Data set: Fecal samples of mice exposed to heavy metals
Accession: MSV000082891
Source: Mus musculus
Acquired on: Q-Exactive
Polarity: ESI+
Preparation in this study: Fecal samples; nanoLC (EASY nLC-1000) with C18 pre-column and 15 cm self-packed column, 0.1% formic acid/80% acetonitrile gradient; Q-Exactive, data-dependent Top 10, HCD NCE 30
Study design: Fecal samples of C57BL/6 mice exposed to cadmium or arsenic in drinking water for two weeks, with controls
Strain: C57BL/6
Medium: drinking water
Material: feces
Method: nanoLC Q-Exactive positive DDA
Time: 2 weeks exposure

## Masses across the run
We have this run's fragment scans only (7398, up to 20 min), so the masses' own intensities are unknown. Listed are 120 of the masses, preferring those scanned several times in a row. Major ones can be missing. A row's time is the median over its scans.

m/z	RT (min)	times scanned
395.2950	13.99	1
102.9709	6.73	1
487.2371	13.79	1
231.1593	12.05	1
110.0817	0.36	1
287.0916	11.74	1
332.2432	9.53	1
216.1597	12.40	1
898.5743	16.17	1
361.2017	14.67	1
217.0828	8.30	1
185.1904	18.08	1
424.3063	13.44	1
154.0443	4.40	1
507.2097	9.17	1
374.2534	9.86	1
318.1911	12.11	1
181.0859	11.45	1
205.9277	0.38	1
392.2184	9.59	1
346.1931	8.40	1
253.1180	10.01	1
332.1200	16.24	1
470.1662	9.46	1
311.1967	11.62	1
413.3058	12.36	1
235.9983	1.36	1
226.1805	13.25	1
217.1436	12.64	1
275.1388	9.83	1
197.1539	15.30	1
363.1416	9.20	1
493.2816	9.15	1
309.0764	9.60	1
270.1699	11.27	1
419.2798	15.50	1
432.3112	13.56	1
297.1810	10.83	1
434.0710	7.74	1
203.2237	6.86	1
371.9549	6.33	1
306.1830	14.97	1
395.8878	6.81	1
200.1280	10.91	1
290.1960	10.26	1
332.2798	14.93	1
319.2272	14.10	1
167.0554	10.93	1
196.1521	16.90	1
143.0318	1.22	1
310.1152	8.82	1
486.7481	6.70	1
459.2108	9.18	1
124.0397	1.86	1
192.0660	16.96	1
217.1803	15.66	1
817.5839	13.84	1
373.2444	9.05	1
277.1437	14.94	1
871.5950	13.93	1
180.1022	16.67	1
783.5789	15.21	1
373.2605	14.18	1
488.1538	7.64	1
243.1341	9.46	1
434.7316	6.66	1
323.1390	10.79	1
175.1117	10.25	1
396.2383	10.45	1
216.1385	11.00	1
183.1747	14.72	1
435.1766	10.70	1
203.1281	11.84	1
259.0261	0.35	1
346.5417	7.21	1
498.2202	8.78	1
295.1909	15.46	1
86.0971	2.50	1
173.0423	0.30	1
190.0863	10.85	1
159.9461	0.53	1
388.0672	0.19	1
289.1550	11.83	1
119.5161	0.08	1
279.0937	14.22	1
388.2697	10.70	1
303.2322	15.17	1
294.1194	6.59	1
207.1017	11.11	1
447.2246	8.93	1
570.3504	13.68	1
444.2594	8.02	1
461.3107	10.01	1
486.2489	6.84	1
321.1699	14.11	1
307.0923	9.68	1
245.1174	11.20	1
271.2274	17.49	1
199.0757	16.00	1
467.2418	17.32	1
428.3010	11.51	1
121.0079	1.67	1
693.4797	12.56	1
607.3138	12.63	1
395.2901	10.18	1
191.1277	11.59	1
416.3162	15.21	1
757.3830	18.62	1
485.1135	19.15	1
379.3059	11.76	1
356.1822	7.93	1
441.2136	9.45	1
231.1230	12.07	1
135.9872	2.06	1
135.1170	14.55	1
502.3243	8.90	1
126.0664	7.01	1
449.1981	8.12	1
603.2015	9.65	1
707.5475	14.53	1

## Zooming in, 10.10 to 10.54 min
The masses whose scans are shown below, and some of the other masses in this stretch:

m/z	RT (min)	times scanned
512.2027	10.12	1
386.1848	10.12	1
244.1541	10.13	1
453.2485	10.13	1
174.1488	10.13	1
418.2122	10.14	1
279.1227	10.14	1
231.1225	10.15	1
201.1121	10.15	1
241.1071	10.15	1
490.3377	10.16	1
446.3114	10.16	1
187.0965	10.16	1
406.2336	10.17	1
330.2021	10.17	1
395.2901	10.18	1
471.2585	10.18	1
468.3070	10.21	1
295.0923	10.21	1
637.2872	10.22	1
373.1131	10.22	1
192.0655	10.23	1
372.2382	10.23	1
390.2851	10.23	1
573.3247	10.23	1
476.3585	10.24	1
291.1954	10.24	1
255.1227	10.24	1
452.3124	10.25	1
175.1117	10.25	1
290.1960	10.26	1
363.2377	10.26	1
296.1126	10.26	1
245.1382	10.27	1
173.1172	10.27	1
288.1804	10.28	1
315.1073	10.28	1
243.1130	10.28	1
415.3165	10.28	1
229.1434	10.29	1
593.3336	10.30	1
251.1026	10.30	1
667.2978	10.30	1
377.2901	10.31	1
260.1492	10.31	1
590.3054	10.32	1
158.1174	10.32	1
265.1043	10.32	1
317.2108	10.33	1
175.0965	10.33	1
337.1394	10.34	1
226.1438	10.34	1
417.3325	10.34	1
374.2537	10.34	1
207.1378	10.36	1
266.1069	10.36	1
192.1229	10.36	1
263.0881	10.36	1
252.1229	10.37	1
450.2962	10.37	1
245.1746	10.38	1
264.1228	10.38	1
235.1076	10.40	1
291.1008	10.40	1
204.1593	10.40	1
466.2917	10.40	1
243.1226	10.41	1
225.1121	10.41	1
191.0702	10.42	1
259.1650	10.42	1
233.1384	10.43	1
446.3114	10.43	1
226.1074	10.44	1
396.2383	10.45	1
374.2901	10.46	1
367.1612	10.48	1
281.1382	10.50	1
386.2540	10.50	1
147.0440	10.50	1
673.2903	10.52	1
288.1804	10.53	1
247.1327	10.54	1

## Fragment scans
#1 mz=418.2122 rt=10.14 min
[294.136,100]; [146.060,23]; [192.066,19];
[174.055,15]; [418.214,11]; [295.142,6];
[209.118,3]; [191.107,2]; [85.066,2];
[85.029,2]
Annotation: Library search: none. Formula candidates: C25H28N3O3+ 0.14.

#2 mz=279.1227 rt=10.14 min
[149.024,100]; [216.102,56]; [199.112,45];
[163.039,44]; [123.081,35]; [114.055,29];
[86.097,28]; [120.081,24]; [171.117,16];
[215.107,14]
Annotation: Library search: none. No confident formula. Losses from the precursor: CH2O2 + H2O to 215.107. Small ions: 171.117 C13H15+, 120.081 C8H10N+, 114.055 C5H8NO2+, 86.097 C5H12N+. Possible markers: 120.081 (phenylalanine immonium), 86.097 (leucine or isoleucine immonium).

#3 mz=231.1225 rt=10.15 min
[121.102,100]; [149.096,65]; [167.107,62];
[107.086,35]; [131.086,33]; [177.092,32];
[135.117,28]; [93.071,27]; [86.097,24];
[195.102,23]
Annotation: Level 4: C11H18O5 | [M+H]+.
Peaks: 93.071: C7H9+; 107.086: C8H11+; 121.102: C9H13+; 131.086: C10H11+; 135.117: C10H15+ loss of CH4O5; 149.096: C10H13O+; 167.107: C10H15O2+ loss of CH2O2 + H2O; 177.092: C11H13O2+ loss of 3 H2O; 195.102: C11H15O3+ loss of 2 H2O

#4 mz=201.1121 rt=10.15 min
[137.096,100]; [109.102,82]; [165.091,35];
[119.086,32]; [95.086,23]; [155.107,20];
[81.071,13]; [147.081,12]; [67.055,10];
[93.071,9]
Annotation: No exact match. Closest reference: Azelaic acid, O=C(O)CCCCCCCC(=O)O ([M+H]+ 189.1121), shifted by +12.0000 (+C). That gives C10H16O4 ([M+H]+). The link is tentative.
Peaks: 67.055: C5H7+; 81.071: C6H9+; 93.071: C7H9+; 95.086: C7H11+; 109.102: C8H13+ loss of C2H4O4; 119.086: C9H11+; 137.096: C9H13O+ loss of CH2O2 + H2O; 147.081: C10H11O+ loss of 3 H2O; 155.107: C9H15O2+ loss of CH2O2; 165.091: C10H13O2+ loss of 2 H2O

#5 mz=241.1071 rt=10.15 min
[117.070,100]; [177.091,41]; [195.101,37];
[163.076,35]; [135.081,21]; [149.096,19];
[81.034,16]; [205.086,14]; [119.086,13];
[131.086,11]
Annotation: Ion C12H17O5+, likely [M+H]+ of C12H16O5; structure open.
Candidates for C12H16O5 [M+H]+, with the chance of each: 2-carboxyethyl-5-furanpentanoic acid, O=C(O)CCCCc1ccc(CCC(=O)O)o1 0.18; 3-methyl-5-carboxypropyl-2-furanpropanoic acid, Cc1cc(CCCC(=O)O)oc1CCC(=O)O 0.04; other 0.78
Peaks: 81.034: C5H5O+; 117.070: C9H9+; 119.086: C9H11+; 131.086: C10H11+; 135.081: C9H11O+; 149.096: C10H13O+ loss of C2H4O4; 163.076: C10H11O2+ loss of C2H6O3; 177.091: C11H13O2+ loss of CH2O2 + H2O; 205.086: C12H13O3+ loss of 2 H2O

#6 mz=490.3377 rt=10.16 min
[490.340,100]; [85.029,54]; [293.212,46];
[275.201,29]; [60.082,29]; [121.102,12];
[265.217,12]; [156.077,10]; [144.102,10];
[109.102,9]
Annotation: A weak lead: CAR 18:1;O4, C25H47NO8, [M+H]+.
Peaks: 60.082: C3H10N+; 85.029: C4H5O2+; 109.102: C8H13+; 121.102: C9H13+; 144.102: C7H14NO2+; 265.217: C17H29O2+; 490.340: C25H48NO8+ (precursor)

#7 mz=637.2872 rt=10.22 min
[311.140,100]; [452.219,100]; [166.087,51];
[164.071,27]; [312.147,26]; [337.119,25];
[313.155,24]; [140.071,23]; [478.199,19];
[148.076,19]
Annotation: Best ion formula, uncertain: C33H41N4O9+.
Peaks: 140.071: C7H10NO2+; 148.076: C9H10NO+; 164.071: C9H10NO2+; 166.087: C9H12NO2+; 311.140: C18H19N2O3+; 312.147: C18H20N2O3+•; 313.155: C18H21N2O3+; 337.119: C19H17N2O4+; 452.219: C25H30N3O5+; 478.199: C26H28N3O6+

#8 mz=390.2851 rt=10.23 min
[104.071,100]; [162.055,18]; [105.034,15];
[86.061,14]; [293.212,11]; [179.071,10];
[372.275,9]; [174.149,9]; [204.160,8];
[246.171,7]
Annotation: Best ion formula, uncertain: C20H40NO6+.
Peaks: 86.061: C4H8NO+; 104.071: C4H10NO2+; 105.034: C7H5O+; 162.055: C9H8NO2+; 174.149: C9H20NO2+; 179.071: C10H11O3+; 204.160: C10H22NO3+; 246.171: C12H24NO4+; 293.212: C18H29O3+; 372.275: C20H38NO5+ loss of H2O

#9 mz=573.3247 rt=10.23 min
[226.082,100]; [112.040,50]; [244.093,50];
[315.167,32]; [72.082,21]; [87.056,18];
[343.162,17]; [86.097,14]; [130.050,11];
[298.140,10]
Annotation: Ion C25H45N6O9+, likely [M+H]+ of C25H44N6O9; structure open. Likely class: Carboxylic acids and derivatives.
Peaks: 72.082: C4H10N+; 86.097: C5H12N+; 87.056: C3H7N2O+; 112.040: C5H6NO2+; 130.050: C5H8NO3+; 226.082: C9H12N3O4+; 244.093: C9H14N3O5+; 298.140: C13H20N3O5+; 343.162: C14H23N4O6+

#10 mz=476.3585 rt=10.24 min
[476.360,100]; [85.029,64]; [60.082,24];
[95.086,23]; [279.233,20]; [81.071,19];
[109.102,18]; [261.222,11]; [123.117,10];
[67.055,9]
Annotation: A weak lead: CAR 18:0;O3, C25H49NO7, [M+H]+.
Peaks: 60.082: C3H10N+; 67.055: C5H7+; 81.071: C6H9+; 85.029: C4H5O2+; 95.086: C7H11+; 109.102: C8H13+; 123.117: C9H15+; 261.222: C18H29O+; 476.360: C25H50NO7+ (precursor)

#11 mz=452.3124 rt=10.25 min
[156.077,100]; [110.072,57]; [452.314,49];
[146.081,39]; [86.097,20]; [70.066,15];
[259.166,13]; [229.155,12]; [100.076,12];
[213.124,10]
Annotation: Ion C24H42N3O5+, likely [M+H]+ of C24H41N3O5; structure open.
Peaks: 70.066: C4H8N+; 86.097: C5H12N+; 100.076: C5H10NO+; 110.072: C5H8N3+; 146.081: C6H12NO3+; 156.077: C6H10N3O2+; 213.124: C10H17N2O3+; 229.155: C11H21N2O3+; 259.166: C12H23N2O4+; 452.314: C24H42N3O5+ (precursor)

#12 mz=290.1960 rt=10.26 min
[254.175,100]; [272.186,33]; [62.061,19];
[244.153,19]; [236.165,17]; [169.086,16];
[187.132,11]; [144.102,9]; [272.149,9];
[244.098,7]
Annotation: Formula C14H27NO5 ([M+H]+), rings plus double bonds: 2. No structure assigned.
Peaks: 62.061: C2H8NO+; 144.102: C7H14NO2+; 236.165: C14H22NO2+ loss of 3 H2O; 254.175: C14H24NO3+ loss of 2 H2O; 272.186: C14H26NO4+ loss of H2O

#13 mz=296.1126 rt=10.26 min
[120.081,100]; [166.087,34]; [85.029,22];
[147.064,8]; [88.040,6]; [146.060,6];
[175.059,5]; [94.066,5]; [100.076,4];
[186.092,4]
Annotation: Ion C14H18NO6+, likely [M+H]+ of C14H17NO6; structure open. Likely class: Carboxylic acids and derivatives.
Candidates for C14H17NO6 [M+H]+, with the chance of each: O=C(CCC(O)C(=O)O)NC(Cc1ccccc1)C(=O)O (in silico) 0.20; 2-[[(1R)-1-carboxy-2-phenylethyl]amino]pentanedioic acid, O=C(O)CCC(NC(Cc1ccccc1)C(=O)O)C(=O)O 0.03; other 0.77
Peaks: 85.029: C4H5O2+; 88.040: C3H6NO2+; 94.066: C6H8N+; 100.076: C5H10NO+; 120.081: C8H10N+; 146.060: C9H8NO+; 166.087: C9H12NO2+; 186.092: C12H12NO+

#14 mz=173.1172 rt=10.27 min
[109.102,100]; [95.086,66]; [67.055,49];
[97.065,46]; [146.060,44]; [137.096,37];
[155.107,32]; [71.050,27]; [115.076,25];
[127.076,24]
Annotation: Level 3: related to the [M+H]+ ion of gamma-Decalactone, CCCCCCC1CCC(=O)O1, with +O -CH2 (+1.9793 Da). So [M+H]+ of C9H16O3. The link is tentative.
Peaks: 67.055: C5H7+; 71.050: C4H7O+; 95.086: C7H11+ loss of C2H6O3; 97.065: C6H9O+ loss of C3H8O2; 109.102: C8H13+ loss of CH2O2 + H2O; 115.076: C6H11O2+ loss of C3H6O; 127.076: C7H11O2+ loss of C2H6O; 137.096: C9H13O+ loss of 2 H2O; 155.107: C9H15O2+ loss of H2O

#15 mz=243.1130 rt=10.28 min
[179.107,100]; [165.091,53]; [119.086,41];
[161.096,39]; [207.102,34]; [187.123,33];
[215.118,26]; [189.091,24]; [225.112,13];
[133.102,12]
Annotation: Ion formula C14H15N2O2+; adduct and structure open. This ion alone may not settle the call.
Peaks: 119.086: C9H11+; 133.102: C10H13+; 161.096: C11H13O+ loss of C3H2N2O; 165.091: C10H13O2+ loss of C4H2N2; 187.123: C12H15N2+ loss of C2O2; 189.091: C12H13O2+ loss of C2H2N2; 215.118: C13H15N2O+ loss of CO

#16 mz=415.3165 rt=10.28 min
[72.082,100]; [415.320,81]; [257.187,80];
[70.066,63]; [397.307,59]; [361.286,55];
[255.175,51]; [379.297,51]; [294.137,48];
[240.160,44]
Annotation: Ion C22H43N2O5+, likely [M+H]+ of C22H42N2O5; structure open.
Peaks: 70.066: C4H8N+; 72.082: C4H10N+; 240.160: C13H22NO3+; 257.187: C13H25N2O3+; 361.286: C22H37N2O2+ loss of 3 H2O; 379.297: C22H39N2O3+ loss of 2 H2O; 397.307: C22H41N2O4+ loss of H2O; 415.320: C22H43N2O5+ (precursor)

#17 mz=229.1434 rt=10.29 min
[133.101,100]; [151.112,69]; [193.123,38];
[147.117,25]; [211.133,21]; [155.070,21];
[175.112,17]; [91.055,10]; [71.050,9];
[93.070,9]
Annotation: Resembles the [M+H]+ spectrum of 12-hydroxyjasmonic acid (O=C(O)CC1CCC(=O)C1CC=CCCO, m/z 227.1278); the precursor differs by +H2. Formula C12H20O4, [M+H]+. The formula is firmer than the structure.
Peaks: 91.055: C7H7+; 93.070: C7H9+; 133.101: C10H13+; 147.117: C11H15+; 151.112: C10H15O+ loss of C2H6O3; 155.070: C8H11O3+ loss of C4H10O; 175.112: C12H15O+ loss of 3 H2O; 193.123: C12H17O2+ loss of 2 H2O; 211.133: C12H19O3+ loss of H2O

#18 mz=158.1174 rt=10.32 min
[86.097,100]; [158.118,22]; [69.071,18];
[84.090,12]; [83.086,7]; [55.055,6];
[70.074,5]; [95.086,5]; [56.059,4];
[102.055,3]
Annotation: Ion formula C8H16NO2+; adduct and structure open.
Peaks: 55.055: C4H7+; 69.071: C5H9+ loss of C3H7NO2; 83.086: C6H11+ loss of C2H5NO2; 86.097: C5H12N+ loss of C3H4O2; 95.086: C7H11+ loss of CH5NO2; 158.118: C8H16NO2+ (precursor)

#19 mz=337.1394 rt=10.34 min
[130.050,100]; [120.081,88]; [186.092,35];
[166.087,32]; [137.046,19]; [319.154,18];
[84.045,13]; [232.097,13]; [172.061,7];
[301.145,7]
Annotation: Ion C16H21N2O6+, likely [M+H]+ of C16H20N2O6; structure open. Likely class: Carboxylic acids and derivatives.
Candidates for C16H20N2O6 [M+H]+, with the chance of each: CC(=O)NC(CCC(=O)NC(Cc1ccccc1)C(=O)O)C(=O)O (in silico) 0.19; other 0.81
Peaks: 84.045: C4H6NO+; 120.081: C8H10N+; 130.050: C5H8NO3+; 137.046: C4H9O5+; 166.087: C9H12NO2+; 172.061: C7H10NO4+; 186.092: C12H12NO+; 232.097: C13H14NO3+

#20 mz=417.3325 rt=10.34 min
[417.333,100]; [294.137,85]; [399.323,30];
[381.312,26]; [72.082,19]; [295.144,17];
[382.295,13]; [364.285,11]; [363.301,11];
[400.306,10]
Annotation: Ion C22H45N2O5+, likely [M+H]+ of C22H44N2O5; structure open.
Peaks: 72.082: C4H10N+; 363.301: C22H39N2O2+ loss of 3 H2O; 364.285: C22H38NO3+ loss of 2 H2O + NH3; 381.312: C22H41N2O3+ loss of 2 H2O; 382.295: C22H40NO4+ loss of H2O + NH3; 399.323: C22H43N2O4+ loss of H2O; 400.306: C22H42NO5+ loss of NH3; 417.333: C22H45N2O5+ (precursor)

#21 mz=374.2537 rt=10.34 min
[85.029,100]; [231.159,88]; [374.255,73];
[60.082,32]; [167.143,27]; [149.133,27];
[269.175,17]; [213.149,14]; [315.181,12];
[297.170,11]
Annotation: Fragments are those of a acylcarnitine. Mass fits CAR 12:1;O2, C19H35NO6, as [M+H]+.
Peaks: 60.082: C3H10N+; 85.029: C4H5O2+; 149.133: C11H17+; 167.143: C11H19O+; 213.149: C12H21O3+; 231.159: C12H23O4+; 269.175: C15H25O4+; 297.170: C16H25O5+; 315.181: C16H27O6+ loss of C3H9N; 374.255: C19H36NO6+ (precursor)

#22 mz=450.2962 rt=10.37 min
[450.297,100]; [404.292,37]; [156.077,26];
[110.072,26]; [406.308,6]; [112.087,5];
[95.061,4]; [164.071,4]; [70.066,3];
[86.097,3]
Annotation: Ion C24H40N3O5+, likely [M+H]+ of C24H39N3O5; structure open. Likely class: Carboxylic acids and derivatives.
Peaks: 70.066: C4H8N+; 86.097: C5H12N+; 95.061: C5H7N2+; 110.072: C5H8N3+; 112.087: C5H10N3+; 156.077: C6H10N3O2+; 164.071: C9H10NO2+; 404.292: C23H38N3O3+ loss of CH2O2; 406.308: C23H40N3O3+ loss of CO2; 450.297: C24H40N3O5+ (precursor)

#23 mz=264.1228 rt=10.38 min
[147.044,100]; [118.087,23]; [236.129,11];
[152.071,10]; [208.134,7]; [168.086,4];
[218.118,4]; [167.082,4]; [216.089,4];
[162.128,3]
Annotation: Ion C14H18NO4+, likely [M+H]+ of C14H17NO4; structure open.
Peaks: 118.087: C5H12NO2+; 147.044: C9H7O2+; 152.071: C8H10NO2+; 208.134: C12H18NO2+ loss of C2O2; 236.129: C13H18NO3+ loss of CO

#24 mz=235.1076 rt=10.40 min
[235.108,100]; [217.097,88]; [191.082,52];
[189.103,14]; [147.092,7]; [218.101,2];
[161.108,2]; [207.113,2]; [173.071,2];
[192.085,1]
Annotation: Ion formula C12H15N2O3+; adduct and structure open.
Peaks: 147.092: C9H11N2+ loss of C3H4O3; 189.103: C11H13N2O+ loss of CH2O2; 191.082: C10H11N2O2+ loss of C2H4O; 217.097: C12H13N2O2+ loss of H2O; 235.108: C12H15N2O3+ (precursor)

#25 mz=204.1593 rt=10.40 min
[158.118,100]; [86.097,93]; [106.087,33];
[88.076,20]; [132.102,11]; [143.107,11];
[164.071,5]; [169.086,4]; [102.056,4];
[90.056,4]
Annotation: Ion formula C10H22NO3+; adduct and structure open.
Peaks: 86.097: C5H12N+; 88.076: C4H10NO+; 90.056: C3H8NO2+; 102.056: C4H8NO2+; 106.087: C4H12NO2+ loss of C6H10O; 132.102: C6H14NO2+ loss of C4H8O; 143.107: C8H15O2+ loss of C2H7NO; 158.118: C8H16NO2+ loss of C2H6O

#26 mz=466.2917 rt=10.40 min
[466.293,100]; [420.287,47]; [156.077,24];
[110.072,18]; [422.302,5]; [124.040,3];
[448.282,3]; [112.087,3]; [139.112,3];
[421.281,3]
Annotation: Level 4: C24H39N3O6 | [M+H]+.
Peaks: 110.072: C5H8N3+; 112.087: C5H10N3+; 124.040: C6H6NO2+; 139.112: C9H15O+; 156.077: C6H10N3O2+; 420.287: C23H38N3O4+ loss of CH2O2; 422.302: C23H40N3O4+ loss of CO2; 448.282: C24H38N3O5+ loss of H2O; 466.293: C24H40N3O6+ (precursor)

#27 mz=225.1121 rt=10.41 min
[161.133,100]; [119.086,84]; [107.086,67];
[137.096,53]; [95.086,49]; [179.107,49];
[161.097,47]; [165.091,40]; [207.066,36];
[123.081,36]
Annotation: Ion C12H17O4+, likely [M+H]+ of C12H16O4; structure open.
Peaks: 95.086: C7H11+; 107.086: C8H11+; 119.086: C9H11+; 123.081: C8H11O+; 137.096: C9H13O+ loss of C3H4O3; 161.097: C11H13O+ loss of CH2O2 + H2O; 165.091: C10H13O2+ loss of C2H4O2; 179.107: C11H15O2+ loss of CH2O2

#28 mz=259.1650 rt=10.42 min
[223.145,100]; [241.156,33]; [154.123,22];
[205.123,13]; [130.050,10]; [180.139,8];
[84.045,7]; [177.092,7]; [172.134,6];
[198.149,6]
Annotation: Ion C12H23N2O4+, likely [M+H]+ of C12H22N2O4; structure open. Likely class: Fatty Acyls.
Peaks: 84.045: C4H6NO+; 130.050: C5H8NO3+; 154.123: C9H16NO+; 172.134: C9H18NO2+ loss of C3H5NO2; 177.092: C11H13O2+; 180.139: C11H18NO+ loss of CH5NO3; 198.149: C11H20NO2+ loss of CH3NO2; 223.145: C12H19N2O2+ loss of 2 H2O; 241.156: C12H21N2O3+ loss of H2O

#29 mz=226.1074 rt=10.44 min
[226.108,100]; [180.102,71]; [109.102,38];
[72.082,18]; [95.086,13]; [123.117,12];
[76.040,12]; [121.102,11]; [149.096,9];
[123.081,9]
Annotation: Best ion formula, uncertain: C11H16NO4+.
Peaks: 72.082: C4H10N+; 76.040: C2H6NO2+; 95.086: C7H11+; 109.102: C8H13+; 121.102: C9H13+; 123.081: C8H11O+; 123.117: C9H15+; 149.096: C10H13O+ loss of CH3NO3; 180.102: C10H14NO2+ loss of CH2O2; 226.108: C11H16NO4+ (precursor)

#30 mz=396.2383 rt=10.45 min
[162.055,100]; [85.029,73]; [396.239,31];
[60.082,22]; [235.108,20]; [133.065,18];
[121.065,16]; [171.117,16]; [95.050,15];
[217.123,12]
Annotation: [M+H]+ of CAR 14:4;O2, C21H33NO6 (rule-based lipid annotation).
Peaks: 60.082: C3H10N+; 85.029: C4H5O2+; 95.050: C6H7O+; 121.065: C8H9O+; 133.065: C9H9O+; 162.055: C9H8NO2+; 171.117: C13H15+; 217.123: C14H17O2+; 396.239: C21H34NO6+ (precursor)

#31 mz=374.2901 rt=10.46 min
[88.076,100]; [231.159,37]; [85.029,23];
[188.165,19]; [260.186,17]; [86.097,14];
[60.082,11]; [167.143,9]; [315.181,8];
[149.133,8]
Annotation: Ion C20H40NO5+, likely [M+H]+ of C20H39NO5; structure open. A better scan would help confirm this.
Peaks: 60.082: C3H10N+; 85.029: C4H5O2+; 86.097: C5H12N+; 88.076: C4H10NO+; 149.133: C11H17+; 167.143: C11H19O+; 188.165: C10H22NO2+; 231.159: C12H23O4+; 260.186: C13H26NO4+

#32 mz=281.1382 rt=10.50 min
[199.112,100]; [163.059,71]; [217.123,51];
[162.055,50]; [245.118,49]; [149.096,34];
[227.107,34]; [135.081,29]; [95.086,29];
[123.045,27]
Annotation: Ion C15H21O5+, likely [M+H]+ of C15H20O5; structure open.
Peaks: 95.086: C7H11+; 123.045: C7H7O2+; 135.081: C9H11O+; 149.096: C10H13O+; 199.112: C14H15O+; 217.123: C14H17O2+ loss of CH2O2 + H2O; 227.107: C15H15O2+ loss of 3 H2O; 245.118: C15H17O3+ loss of 2 H2O

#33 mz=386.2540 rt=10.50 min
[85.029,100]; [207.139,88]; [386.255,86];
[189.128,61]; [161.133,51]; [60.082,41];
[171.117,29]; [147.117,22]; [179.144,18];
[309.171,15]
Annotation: acylcarnitine; CAR 13:2;O2; C20H35NO6; [M+H]+.
Peaks: 60.082: C3H10N+; 85.029: C4H5O2+; 147.117: C11H15+; 161.133: C12H17+; 171.117: C13H15+; 179.144: C12H19O+; 189.128: C13H17O+; 207.139: C13H19O2+; 309.171: C17H25O5+; 386.255: C20H36NO6+ (precursor)

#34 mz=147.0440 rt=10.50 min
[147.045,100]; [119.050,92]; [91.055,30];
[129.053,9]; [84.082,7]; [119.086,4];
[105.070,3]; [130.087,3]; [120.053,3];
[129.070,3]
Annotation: Ion formula C9H7O2+; adduct and structure open.
Peaks: 91.055: C7H7+ loss of C2O2; 119.050: C8H7O+ loss of CO; 147.045: C9H7O2+ (precursor)

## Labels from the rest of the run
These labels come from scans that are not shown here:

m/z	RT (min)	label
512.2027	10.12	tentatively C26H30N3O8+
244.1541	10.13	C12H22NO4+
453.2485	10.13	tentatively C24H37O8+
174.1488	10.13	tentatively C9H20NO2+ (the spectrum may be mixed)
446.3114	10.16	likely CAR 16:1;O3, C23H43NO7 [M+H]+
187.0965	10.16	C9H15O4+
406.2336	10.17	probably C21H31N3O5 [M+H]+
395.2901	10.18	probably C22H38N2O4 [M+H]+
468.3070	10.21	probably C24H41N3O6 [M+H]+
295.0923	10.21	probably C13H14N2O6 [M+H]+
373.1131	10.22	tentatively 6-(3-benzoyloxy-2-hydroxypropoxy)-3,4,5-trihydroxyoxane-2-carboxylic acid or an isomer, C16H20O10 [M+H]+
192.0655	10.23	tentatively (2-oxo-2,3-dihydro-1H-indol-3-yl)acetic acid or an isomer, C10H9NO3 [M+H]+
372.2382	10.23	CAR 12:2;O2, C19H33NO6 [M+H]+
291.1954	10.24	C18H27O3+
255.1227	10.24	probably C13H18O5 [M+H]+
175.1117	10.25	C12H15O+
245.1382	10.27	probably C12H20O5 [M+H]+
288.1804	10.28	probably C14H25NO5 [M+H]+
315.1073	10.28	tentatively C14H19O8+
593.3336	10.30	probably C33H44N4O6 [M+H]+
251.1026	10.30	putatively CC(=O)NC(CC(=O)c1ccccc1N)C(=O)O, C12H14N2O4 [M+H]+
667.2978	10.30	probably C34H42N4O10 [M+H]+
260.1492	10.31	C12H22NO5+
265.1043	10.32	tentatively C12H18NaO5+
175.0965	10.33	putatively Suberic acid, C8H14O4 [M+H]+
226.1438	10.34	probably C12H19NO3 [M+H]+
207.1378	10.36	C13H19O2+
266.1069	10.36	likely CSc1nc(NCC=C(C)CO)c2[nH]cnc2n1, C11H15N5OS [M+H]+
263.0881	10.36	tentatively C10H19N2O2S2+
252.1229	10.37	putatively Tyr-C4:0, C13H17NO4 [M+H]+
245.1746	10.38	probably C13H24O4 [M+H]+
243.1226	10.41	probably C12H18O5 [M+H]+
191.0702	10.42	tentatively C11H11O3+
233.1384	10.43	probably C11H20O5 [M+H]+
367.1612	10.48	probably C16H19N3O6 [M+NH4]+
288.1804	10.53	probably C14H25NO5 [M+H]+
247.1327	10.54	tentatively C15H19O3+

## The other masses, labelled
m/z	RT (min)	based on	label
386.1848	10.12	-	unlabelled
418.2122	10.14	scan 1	unlabelled
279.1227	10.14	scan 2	unlabelled
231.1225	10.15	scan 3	probably C11H18O5 [M+H]+
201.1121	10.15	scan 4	probably C10H16O4 [M+H]+
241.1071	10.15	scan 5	probably C12H16O5 [M+H]+
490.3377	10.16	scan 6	tentatively CAR 18:1;O4, C25H47NO8 [M+H]+
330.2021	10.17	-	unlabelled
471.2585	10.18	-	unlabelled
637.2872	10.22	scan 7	tentatively C33H41N4O9+
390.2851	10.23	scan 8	tentatively C20H40NO6+
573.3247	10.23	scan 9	probably C25H44N6O9 [M+H]+
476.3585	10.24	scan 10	tentatively CAR 18:0;O3, C25H49NO7 [M+H]+
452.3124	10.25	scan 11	probably C24H41N3O5 [M+H]+
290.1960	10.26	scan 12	probably C14H27NO5 [M+H]+
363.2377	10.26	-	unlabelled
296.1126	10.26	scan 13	probably C14H17NO6 [M+H]+
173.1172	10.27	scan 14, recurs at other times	probably C9H16O3 [M+H]+ (perhaps background, or a peak's tail)
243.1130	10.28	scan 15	probably C14H15N2O2+
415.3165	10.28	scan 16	probably C22H42N2O5 [M+H]+
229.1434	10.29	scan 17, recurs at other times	probably C12H20O4 [M+H]+ (perhaps background, or a peak's tail)
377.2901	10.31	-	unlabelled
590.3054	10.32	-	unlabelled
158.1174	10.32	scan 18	C8H16NO2+
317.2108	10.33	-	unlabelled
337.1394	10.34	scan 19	probably C16H20N2O6 [M+H]+
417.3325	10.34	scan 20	probably C22H44N2O5 [M+H]+
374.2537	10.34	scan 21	CAR 12:1;O2, C19H35NO6 [M+H]+
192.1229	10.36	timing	probably [M+NH4]+ of the molecule that gives 175.0965 (putatively Suberic acid)
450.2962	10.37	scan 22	probably C24H39N3O5 [M+H]+
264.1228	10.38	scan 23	probably C14H17NO4 [M+H]+
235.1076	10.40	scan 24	C12H15N2O3+
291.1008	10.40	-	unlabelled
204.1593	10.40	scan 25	C10H22NO3+
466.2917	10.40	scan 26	probably C24H39N3O6 [M+H]+
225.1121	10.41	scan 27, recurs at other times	probably C12H16O4 [M+H]+ (perhaps background, or a peak's tail)
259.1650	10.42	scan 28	probably C12H22N2O4 [M+H]+
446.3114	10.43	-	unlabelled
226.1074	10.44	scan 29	tentatively C11H16NO4+
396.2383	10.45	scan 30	CAR 14:4;O2, C21H33NO6 [M+H]+
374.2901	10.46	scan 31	probably C20H39NO5 [M+H]+
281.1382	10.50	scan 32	probably C15H20O5 [M+H]+
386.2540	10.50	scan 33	CAR 13:2;O2, C20H35NO6 [M+H]+
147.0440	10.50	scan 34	C9H7O2+
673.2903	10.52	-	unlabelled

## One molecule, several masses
- At 10.33 min, 2 masses probably come from one molecule, putatively Suberic acid (C8H14O4): 175.0965 [M+H]+ and 192.1229 [M+NH4]+.